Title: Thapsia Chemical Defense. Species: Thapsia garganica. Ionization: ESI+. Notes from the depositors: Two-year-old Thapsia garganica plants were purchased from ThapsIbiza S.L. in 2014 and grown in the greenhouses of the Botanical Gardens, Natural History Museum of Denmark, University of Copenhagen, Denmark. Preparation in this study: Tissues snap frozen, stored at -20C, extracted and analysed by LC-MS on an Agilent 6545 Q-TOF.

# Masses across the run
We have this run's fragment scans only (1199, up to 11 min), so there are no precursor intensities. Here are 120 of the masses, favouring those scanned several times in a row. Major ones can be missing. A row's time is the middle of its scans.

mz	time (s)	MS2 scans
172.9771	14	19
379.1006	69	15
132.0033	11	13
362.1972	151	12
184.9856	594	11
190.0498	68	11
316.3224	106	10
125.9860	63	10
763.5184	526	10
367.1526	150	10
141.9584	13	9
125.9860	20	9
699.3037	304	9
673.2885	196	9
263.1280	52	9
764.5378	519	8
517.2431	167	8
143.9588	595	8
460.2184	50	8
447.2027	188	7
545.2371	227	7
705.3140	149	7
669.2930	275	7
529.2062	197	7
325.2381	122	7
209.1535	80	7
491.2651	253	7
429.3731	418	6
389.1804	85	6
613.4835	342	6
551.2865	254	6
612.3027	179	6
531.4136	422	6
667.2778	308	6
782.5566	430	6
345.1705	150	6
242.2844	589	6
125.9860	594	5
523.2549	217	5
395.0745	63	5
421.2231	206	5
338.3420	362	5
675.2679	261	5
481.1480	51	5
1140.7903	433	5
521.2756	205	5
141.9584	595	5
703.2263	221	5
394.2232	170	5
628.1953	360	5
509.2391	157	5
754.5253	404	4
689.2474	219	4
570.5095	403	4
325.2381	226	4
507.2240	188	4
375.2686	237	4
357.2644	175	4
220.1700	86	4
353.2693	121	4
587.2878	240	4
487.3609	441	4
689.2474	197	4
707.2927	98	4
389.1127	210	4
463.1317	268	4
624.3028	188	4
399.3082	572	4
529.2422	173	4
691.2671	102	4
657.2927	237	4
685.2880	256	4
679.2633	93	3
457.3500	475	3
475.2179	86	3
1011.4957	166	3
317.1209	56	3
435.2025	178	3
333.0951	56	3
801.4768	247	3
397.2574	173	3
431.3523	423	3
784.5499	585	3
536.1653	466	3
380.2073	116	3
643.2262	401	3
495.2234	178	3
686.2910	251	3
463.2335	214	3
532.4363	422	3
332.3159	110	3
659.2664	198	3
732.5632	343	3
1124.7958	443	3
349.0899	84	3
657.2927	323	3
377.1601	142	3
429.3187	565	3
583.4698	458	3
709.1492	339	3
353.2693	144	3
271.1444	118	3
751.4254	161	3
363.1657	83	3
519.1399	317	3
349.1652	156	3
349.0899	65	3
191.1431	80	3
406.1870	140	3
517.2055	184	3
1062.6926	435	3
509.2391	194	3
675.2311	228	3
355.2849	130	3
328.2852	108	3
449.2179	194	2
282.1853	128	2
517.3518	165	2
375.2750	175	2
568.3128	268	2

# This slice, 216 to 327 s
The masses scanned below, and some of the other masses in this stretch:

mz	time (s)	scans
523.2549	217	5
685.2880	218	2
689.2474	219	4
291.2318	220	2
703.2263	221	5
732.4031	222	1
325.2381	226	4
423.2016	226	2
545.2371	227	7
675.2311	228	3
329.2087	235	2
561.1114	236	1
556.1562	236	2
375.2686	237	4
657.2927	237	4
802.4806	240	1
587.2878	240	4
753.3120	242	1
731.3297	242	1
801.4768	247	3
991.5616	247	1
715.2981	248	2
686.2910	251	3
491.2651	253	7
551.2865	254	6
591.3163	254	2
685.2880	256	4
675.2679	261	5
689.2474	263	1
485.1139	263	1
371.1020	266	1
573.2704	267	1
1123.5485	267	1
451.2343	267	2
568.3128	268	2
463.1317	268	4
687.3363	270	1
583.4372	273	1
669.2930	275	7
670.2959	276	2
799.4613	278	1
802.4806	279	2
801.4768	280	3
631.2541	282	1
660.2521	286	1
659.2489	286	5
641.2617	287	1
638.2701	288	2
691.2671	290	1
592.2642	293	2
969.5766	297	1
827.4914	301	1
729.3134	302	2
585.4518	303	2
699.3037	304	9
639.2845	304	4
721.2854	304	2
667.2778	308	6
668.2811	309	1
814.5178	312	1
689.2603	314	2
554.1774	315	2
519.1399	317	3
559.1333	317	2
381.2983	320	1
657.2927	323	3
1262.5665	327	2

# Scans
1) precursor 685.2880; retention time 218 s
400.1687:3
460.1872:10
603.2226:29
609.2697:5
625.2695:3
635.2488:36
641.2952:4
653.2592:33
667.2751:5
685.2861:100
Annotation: Neutral losses: H2O to 667.2751, CH4O to 653.2592, CO2 to 641.2952.

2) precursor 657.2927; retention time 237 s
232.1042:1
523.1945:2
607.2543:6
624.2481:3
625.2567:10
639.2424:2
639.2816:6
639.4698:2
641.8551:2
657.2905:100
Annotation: Ion formula probably C36H41N4O8+. Class: Tetrapyrroles and derivatives.
Peaks: 523.1945 C30H27N4O5+; 607.2543 C35H35N4O6+; 624.2481 C36H36N2O8+•; 639.2816 C36H39N4O7+ (loss of H2O); 657.2905 C36H41N4O8+ precursor
Possible structures for C36H40N4O8 [M+H]+ (probability): C=CC1=C(C)C(=Cc2[nH]c(C3c4[nH]c(Cc5[nH]c(C=O)c(C)c5CCO)c(C)c4C(=O)C3C(=O)OC)c(CCC(=O)OC)c2C)NC1=O, p=0.08; C=CC1=C(C)C(=CC2=NC(=C3c4[nH]c(Cc5[nH]c(C=O)c(C)c5CCO)c(C)c4C(=O)C3C(=O)OC)C(CCC(=O)OC)C2C)NC1=O (in silico), p=0.05; CCc1c(C)c2cc3[nH]c(cc4nc(c(CC(=O)OC)c5nc(cc1[nH]2)C(C)=C5C(=O)OC)C(CCC(=O)OC)C4C)c(C)c3C(=O)O, p=0.05; something else, p=0.82

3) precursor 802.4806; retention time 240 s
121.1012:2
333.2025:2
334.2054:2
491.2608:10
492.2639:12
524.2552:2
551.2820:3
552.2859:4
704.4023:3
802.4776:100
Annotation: Fragments with one fitting formula: 121.1012 C9H13+.

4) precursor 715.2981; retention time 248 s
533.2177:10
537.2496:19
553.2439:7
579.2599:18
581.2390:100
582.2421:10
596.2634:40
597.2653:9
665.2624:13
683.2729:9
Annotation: C38H43N4O10+; most likely C38H42N4O10 as [M+H]+. No structure assigned. Class: Tetrapyrroles and derivatives.
Peaks: 553.2439 C32H33N4O5+; 665.2624 C37H37N4O8+; 683.2729 C37H39N4O9+ (loss of CH4O)
Possible structures for C38H42N4O10 [M+H]+ (probability): COC(=O)CCc1c(C)c2cc3nc(cc4nc(cc5[nH]c(cc1[nH]2)c(CCC(=O)OC)c5C)C(C)(CC(=O)OC)C4=O)C(C)(CC(=O)OC)C3=O, p=0.15; COC(=O)CCc1c(CC(=O)OC)c2cc3nc(cc4nc(cc5[nH]c(cc1[nH]2)c(CCC(=O)OC)c5CC(=O)OC)C(C)(C)C4=O)C(C)(C)C3=O, p=0.05; COC(=O)CCc1c(CC(=O)OC)c2cc3nc(cc4nc(cc5[nH]c(cc1[nH]2)c(CCC(=O)OC)c5CC(=O)OC)C(C)(C)C4=O)C(=O)C3(C)C, p=0.05; something else, p=0.75

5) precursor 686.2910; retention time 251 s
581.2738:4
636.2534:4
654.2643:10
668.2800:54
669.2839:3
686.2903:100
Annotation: C37H41N4O9+; most likely C37H40N4O9 as [M+H]+. No structure assigned. The selected precursor is its M+1 isotope peak.

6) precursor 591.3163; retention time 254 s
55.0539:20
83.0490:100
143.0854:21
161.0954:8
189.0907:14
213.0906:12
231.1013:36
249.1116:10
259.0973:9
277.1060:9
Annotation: Ion formula probably C32H47O10+.
Peaks: 55.0539 C4H7+; 83.0490 C5H7O+; 143.0854 C11H11+; 161.0954 C11H13O+; 189.0907 C12H13O2+; 213.0906 C14H13O2+; 231.1013 C14H15O3+; 249.1116 C14H17O4+; 259.0973 C15H15O4+; 277.1060 C15H17O5+

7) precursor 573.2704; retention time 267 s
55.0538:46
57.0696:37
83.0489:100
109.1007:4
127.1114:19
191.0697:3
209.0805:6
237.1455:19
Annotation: [M+Na]+ of C29H42O10, probably Neohelmanthicin B, CC=C(C)C(=O)OC(c1cc(OC)c2c(c1)OCO2)C(C)OC(=O)C(C)(O)C(C)OC(=O)CCCCCCC.
Peaks: 55.0538 C4H7+; 57.0696 C4H9+; 83.0489 C5H7O+; 127.1114 C8H15O+; 209.0805 C11H13O4+; 237.1455 C12H22NaO3+
Possible structures for C29H42O10 [M+Na]+ (probability): Neohelmanthicin B, CC=C(C)C(=O)OC(c1cc(OC)c2c(c1)OCO2)C(C)OC(=O)C(C)(O)C(C)OC(=O)CCCCCCC, p=0.77; something else, p=0.23

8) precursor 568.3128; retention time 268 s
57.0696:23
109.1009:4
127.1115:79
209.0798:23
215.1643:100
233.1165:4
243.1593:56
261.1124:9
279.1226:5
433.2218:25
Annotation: Appears at about the same time as scan 7, and the two masses fit one molecule, C29H42O10, as [M+Na]+ there and [M+NH4]+ here. That would make the ion C29H46NO10+.
Peaks: 57.0696 C4H9+; 127.1115 C8H15O+; 209.0798 C11H13O4+; 215.1643 C12H23O3+; 243.1593 C13H23O4+; 261.1124 C15H17O4+; 279.1226 C15H19O5+; 433.2218 C24H33O7+
Possible structures for C29H42O10 [M+NH4]+ (probability): Neohelmanthicin B, CC=C(C)C(=O)OC(c1cc(OC)c2c(c1)OCO2)C(C)OC(=O)C(C)(O)C(C)OC(=O)CCCCCCC, p=0.43; something else, p=0.57

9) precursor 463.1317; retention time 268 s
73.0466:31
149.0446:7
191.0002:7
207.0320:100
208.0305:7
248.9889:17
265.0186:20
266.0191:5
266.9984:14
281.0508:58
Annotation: Reads as siloxane background ion.

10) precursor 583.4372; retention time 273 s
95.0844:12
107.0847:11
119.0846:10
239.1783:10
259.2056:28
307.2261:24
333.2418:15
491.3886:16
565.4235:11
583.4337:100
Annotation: Ion formula probably C37H59O5+.
Peaks: 95.0844 C7H11+; 107.0847 C8H11+; 119.0846 C9H11+; 239.1783 C18H23+; 259.2056 C18H27O+; 307.2261 C19H31O3+; 333.2418 C21H33O3+; 491.3886 C34H51O2+ (loss of C3H8O3); 565.4235 C37H57O4+ (loss of H2O); 583.4337 C37H59O5+ precursor

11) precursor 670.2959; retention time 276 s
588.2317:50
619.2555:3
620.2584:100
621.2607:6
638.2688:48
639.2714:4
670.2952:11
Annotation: C37H41N4O8+; most likely C37H40N4O8 as [M+H]+. No structure assigned. The selected precursor is its M+1 isotope peak.

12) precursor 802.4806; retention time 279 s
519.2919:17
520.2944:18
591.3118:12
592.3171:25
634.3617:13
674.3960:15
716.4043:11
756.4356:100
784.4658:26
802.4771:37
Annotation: Neutral losses: H2O to 784.4658, C2H6O to 756.4356.

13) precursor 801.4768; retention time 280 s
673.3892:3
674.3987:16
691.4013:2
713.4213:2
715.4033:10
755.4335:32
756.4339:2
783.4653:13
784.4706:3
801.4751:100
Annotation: Neutral losses: H2O to 783.4653, C2H6O to 755.4335.

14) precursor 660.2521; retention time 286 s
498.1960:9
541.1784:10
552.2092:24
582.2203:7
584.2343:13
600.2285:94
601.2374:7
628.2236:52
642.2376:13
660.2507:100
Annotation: Neutral losses: H2O to 642.2376, CH4O to 628.2236, C2H4O2 to 600.2285.

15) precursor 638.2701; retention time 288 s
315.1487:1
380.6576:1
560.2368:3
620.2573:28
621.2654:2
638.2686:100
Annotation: Ion formula probably C36H37N4O7+. The selected precursor is its M+1 isotope peak.

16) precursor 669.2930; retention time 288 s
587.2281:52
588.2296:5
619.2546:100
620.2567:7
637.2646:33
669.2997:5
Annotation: Ion formula probably C37H41N4O8+.
Peaks: 587.2281 C35H31N4O5+; 619.2546 C36H35N4O6+; 637.2646 C36H37N4O7+ (loss of CH4O)

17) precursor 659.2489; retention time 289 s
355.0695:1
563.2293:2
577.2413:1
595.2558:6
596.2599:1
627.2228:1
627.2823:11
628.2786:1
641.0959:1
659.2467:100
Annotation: Ion formula probably C36H36N4NaO7+. This ion alone may not settle the call.

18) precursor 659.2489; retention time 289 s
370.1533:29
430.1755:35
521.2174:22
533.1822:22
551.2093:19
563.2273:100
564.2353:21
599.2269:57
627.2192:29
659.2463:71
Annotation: Ion formula probably C36H36N4NaO7+. This ion alone may not settle the call.
Peaks: 627.2192 C35H32N4NaO6+ (loss of CH4O); 659.2463 C36H36N4NaO7+ precursor

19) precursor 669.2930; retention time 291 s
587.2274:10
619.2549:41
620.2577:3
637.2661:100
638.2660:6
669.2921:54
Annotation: Ion formula probably C37H41N4O8+.
Peaks: 587.2274 C35H31N4O5+; 619.2549 C36H35N4O6+; 637.2661 C36H37N4O7+ (loss of CH4O); 669.2921 C37H41N4O8+ precursor

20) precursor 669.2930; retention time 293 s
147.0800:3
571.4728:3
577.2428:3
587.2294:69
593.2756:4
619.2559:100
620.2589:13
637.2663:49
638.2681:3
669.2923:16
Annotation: Ion formula probably C37H41N4O8+.
Peaks: 587.2294 C35H31N4O5+; 619.2559 C36H35N4O6+; 637.2663 C36H37N4O7+ (loss of CH4O); 669.2923 C37H41N4O8+ precursor

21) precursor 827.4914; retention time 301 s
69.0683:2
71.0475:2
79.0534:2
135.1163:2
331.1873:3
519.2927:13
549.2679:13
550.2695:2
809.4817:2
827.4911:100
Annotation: Neutral losses: H2O to 809.4817. Fragments with one fitting formula: 135.1163 C10H15+.

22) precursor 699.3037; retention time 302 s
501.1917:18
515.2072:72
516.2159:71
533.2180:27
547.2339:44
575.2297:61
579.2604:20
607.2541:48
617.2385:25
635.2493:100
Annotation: C38H43N4O9+; most likely C38H42N4O9 as [M+H]+. No structure assigned. Class: Tetrapyrroles and derivatives.
Peaks: 501.1917 C30H29O7+; 515.2072 C31H31O7+; 516.2159 C34H30NO4+; 607.2541 C35H35N4O6+ (loss of C3H8O3); 617.2385 C36H33N4O6+; 635.2493 C36H35N4O7+

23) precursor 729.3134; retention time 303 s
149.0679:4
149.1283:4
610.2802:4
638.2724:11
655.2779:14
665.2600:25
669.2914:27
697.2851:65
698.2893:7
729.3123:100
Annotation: Ion formula probably C39H45N4O10+. Class: Tetrapyrroles and derivatives.
Peaks: 149.1283 C6H17N2O2+; 610.2802 C37H40NO7+; 655.2779 C36H39N4O8+ (loss of C3H6O2); 665.2600 C37H37N4O8+; 669.2914 C37H41N4O8+ (loss of C2H4O2); 697.2851 C38H41N4O9+ (loss of CH4O); 729.3123 C39H45N4O10+ precursor
Possible structures for C39H44N4O10 [M+H]+ (probability): COCC1=C(C)C2=CC3=C(O)C(C)(C)C(=CC4=NC(=CC5=NC(=CC1=N2)C(CC(=O)OC)=C5CCC(=O)OC)C(CCC(=O)OC)=C4CC(=O)OC)N3, p=0.11; COCC1=C(C)C2=NC1=CC1=NC(=CC3=NC(=CC4=C(O)C(C)(C)C(=C2)N4)C(CC(=O)OC)=C3CCC(=O)OC)C(CCC(=O)OC)=C1CC(=O)OC, p=0.10; COC(=O)CCC1c2nc(cc3[nH]c(cc4[nH]c(cc5nc(c2CC(=O)OC)C(C(=O)OC)=C5C)c(CC(=O)OC)c4C)c(CC(=O)OC)c3C)C1C (in silico), p=0.06; something else, p=0.73

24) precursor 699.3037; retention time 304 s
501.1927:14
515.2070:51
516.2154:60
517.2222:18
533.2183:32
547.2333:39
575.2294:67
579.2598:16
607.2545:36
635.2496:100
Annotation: C38H43N4O9+; most likely C38H42N4O9 as [M+H]+. No structure assigned. Class: Tetrapyrroles and derivatives.
Peaks: 515.2070 C31H31O7+; 607.2545 C35H35N4O6+ (loss of C3H8O3); 635.2496 C36H35N4O7+

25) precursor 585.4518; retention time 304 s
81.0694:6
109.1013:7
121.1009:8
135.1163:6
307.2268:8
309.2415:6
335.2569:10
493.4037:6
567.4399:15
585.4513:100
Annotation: Ion formula probably C37H61O5+.
Peaks: 81.0694 C6H9+; 109.1013 C8H13+; 121.1009 C9H13+; 135.1163 C10H15+; 307.2268 C19H31O3+; 309.2415 C19H33O3+; 335.2569 C21H35O3+; 493.4037 C34H53O2+ (loss of C3H8O3); 567.4399 C37H59O4+ (loss of H2O); 585.4513 C37H61O5+ precursor

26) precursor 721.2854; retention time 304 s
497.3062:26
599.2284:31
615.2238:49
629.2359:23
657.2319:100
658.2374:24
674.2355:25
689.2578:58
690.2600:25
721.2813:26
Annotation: Appears at about the same time as scan 22, and the two masses fit one molecule, C38H42N4O9, as [M+H]+ there and [M+Na]+ here. So this ion is probably C38H42N4NaO9+.
Peaks: 497.3062 C34H41O3+; 689.2578 C37H38N4NaO8+ (loss of CH4O); 721.2813 C38H42N4NaO9+ precursor

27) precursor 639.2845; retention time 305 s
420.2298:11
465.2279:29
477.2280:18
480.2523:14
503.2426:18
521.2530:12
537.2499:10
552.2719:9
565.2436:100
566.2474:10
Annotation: Ion formula probably C36H39N4O7+.
Peaks: 477.2280 C30H29N4O2+; 480.2523 C32H34NO3+; 537.2499 C32H33N4O4+; 565.2436 C33H33N4O5+ (loss of C3H6O2)

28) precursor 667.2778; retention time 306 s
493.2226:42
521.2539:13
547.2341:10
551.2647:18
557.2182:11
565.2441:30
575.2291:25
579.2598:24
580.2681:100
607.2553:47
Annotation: C37H39N4O8+; most likely C37H38N4O8 as [M+H]+. No structure assigned. Class: Tetrapyrroles and derivatives. A better scan would help confirm this.
Peaks: 565.2441 C33H33N4O5+; 575.2291 C34H31N4O5+ (loss of C3H8O3); 579.2598 C34H35N4O5+ (loss of C3H4O3); 607.2553 C35H35N4O6+ (loss of C2H4O2)

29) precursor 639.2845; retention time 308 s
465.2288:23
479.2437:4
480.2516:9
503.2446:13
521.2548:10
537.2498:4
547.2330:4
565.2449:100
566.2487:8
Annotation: Ion formula probably C36H39N4O7+.
Peaks: 537.2498 C32H33N4O4+; 565.2449 C33H33N4O5+ (loss of C3H6O2)

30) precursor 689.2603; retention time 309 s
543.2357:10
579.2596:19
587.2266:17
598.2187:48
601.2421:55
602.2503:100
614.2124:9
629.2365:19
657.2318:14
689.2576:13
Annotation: C37H38N4NaO8+; most likely C37H38N4O8 as [M+Na]+. No structure assigned. Class: Tetrapyrroles and derivatives. This ion alone may not settle the call.
Peaks: 614.2124 C36H33NNaO7+ (loss of CH5N3O); 629.2365 C35H34N4NaO6+ (loss of C2H4O2); 657.2318 C36H34N4NaO7+ (loss of CH4O); 689.2576 C37H38N4NaO8+ precursor

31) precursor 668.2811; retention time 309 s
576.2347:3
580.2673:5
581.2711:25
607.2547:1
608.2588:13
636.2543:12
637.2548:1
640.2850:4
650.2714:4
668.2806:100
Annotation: Ion formula probably C37H39N4O8+. The selected precursor is its M+1 isotope peak.

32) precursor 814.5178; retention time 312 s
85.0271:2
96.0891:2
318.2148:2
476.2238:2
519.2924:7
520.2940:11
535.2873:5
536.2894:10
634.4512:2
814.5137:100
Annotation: Neutral losses: C6H12O6 to 634.4512.

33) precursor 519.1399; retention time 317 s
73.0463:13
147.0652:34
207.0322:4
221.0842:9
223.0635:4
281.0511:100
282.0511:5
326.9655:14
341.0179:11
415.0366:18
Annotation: Reads as siloxane background ion.

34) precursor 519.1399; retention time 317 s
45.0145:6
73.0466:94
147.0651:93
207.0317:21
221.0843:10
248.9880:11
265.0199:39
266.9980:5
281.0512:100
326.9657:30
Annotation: Reads as siloxane background ion.

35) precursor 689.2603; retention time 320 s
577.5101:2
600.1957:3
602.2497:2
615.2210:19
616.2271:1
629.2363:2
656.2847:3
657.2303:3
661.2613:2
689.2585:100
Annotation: Ion formula probably C37H38N4NaO8+. This ion alone may not settle the call.
Peaks: 600.1957 C35H31NNaO7+ (loss of C2H7N3O); 629.2363 C35H34N4NaO6+ (loss of C2H4O2); 657.2303 C36H34N4NaO7+ (loss of CH4O); 661.2613 C36H38N4NaO7+ (loss of CO); 689.2585 C37H38N4NaO8+ precursor

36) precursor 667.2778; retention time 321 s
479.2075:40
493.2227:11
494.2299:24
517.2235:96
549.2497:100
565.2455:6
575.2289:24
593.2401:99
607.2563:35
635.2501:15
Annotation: C37H39N4O8+; most likely C37H38N4O8 as [M+H]+. No structure assigned. A better scan would help confirm this.
Peaks: 565.2455 C33H33N4O5+; 575.2289 C34H31N4O5+ (loss of C3H8O3); 593.2401 C34H33N4O6+ (loss of C3H6O2); 607.2563 C35H35N4O6+ (loss of C2H4O2); 635.2501 C36H35N4O7+ (loss of CH4O)

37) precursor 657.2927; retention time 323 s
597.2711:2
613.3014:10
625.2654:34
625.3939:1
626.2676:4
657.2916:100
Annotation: Ion formula probably C36H41N4O8+. A better scan would help confirm this.
Peaks: 597.2711 C34H37N4O6+ (loss of C2H4O2); 613.3014 C35H41N4O6+ (loss of CO2); 625.2654 C35H37N4O7+ (loss of CH4O); 657.2916 C36H41N4O8+ precursor

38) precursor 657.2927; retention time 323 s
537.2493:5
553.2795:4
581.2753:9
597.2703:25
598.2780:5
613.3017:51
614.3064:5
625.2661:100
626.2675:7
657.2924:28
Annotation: Ion formula probably C36H41N4O8+. A better scan would help confirm this.
Peaks: 581.2753 C34H37N4O5+ (loss of C2H4O3); 597.2703 C34H37N4O6+ (loss of C2H4O2); 613.3017 C35H41N4O6+ (loss of CO2); 625.2661 C35H37N4O7+ (loss of CH4O); 657.2924 C36H41N4O8+ precursor

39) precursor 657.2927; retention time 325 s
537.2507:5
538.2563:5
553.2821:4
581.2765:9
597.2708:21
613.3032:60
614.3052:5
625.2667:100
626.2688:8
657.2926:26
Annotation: Ion formula probably C36H41N4O8+. A better scan would help confirm this.
Peaks: 581.2765 C34H37N4O5+ (loss of C2H4O3); 597.2708 C34H37N4O6+ (loss of C2H4O2); 613.3032 C35H41N4O6+ (loss of CO2); 625.2667 C35H37N4O7+ (loss of CH4O); 657.2926 C36H41N4O8+ precursor

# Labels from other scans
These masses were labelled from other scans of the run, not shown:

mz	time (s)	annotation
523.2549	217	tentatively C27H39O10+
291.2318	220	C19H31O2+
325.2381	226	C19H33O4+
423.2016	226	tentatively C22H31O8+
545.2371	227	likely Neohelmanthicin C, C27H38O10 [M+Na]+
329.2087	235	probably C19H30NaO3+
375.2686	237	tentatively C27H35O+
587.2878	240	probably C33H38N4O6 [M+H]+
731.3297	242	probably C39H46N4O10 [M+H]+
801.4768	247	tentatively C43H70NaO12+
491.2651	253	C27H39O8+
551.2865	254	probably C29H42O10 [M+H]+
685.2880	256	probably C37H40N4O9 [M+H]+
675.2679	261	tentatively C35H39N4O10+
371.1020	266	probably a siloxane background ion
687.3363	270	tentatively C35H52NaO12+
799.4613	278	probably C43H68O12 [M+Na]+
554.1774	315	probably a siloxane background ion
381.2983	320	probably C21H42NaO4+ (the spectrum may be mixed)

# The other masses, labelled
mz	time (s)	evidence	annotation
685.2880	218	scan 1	unlabelled
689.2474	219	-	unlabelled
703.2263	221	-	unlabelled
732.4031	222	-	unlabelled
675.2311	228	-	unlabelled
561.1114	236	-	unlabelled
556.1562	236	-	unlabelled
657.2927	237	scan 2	tentatively C36H41N4O8+
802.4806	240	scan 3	unlabelled
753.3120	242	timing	probably [M+Na]+ of the molecule that gives 731.3297 (C39H46N4O10)
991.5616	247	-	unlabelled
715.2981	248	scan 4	probably C38H42N4O10 [M+H]+
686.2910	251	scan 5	perhaps an isotope peak of C37H41N4O9+
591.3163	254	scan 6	tentatively C32H47O10+
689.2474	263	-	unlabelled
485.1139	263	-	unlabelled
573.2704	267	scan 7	likely Neohelmanthicin B, C29H42O10 [M+Na]+
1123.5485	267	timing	probably [2M+Na]+ of the molecule that gives 573.2704 (likely Neohelmanthicin B)
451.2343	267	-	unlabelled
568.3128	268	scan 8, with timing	probably [M+NH4]+ of the molecule that gives 573.2704 (likely Neohelmanthicin B)
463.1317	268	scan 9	probably a siloxane background ion
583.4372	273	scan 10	tentatively C37H59O5+
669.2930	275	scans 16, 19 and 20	tentatively C37H41N4O8+
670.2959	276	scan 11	perhaps an isotope peak of C37H41N4O8+
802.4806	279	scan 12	unlabelled
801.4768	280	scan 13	unlabelled
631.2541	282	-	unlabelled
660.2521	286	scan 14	unlabelled
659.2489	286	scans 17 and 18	tentatively C36H36N4NaO7+
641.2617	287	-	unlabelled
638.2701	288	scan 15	perhaps an isotope peak of C36H37N4O7+
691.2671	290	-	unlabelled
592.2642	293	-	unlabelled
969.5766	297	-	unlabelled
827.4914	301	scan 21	unlabelled
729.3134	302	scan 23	tentatively C39H45N4O10+
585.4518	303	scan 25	tentatively C37H61O5+
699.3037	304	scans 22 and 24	probably C38H42N4O9 [M+H]+
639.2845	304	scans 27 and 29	tentatively C36H39N4O7+
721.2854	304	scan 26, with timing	probably [M+Na]+ of the molecule that gives 699.3037 (C38H42N4O9)
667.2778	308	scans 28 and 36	probably C37H38N4O8 [M+H]+
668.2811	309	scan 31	perhaps an isotope peak of C37H39N4O8+
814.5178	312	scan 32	unlabelled
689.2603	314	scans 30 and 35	probably C37H38N4O8 [M+Na]+
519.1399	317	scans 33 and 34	probably a siloxane background ion
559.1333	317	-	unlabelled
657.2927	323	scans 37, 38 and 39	tentatively C36H41N4O8+
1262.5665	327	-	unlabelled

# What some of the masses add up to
- At 242 s, 2 masses probably come from one molecule, C39H46N4O10: 731.3297 [M+H]+ and 753.3120 [M+Na]+.
- At 267 s, 3 masses probably come from one molecule, likely Neohelmanthicin B (C29H42O10): 573.2704 [M+Na]+, 568.3128 [M+NH4]+ and 1123.5485 [2M+Na]+.
- At 304 s, 2 masses probably come from one molecule, C38H42N4O9: 699.3037 [M+H]+ and 721.2854 [M+Na]+.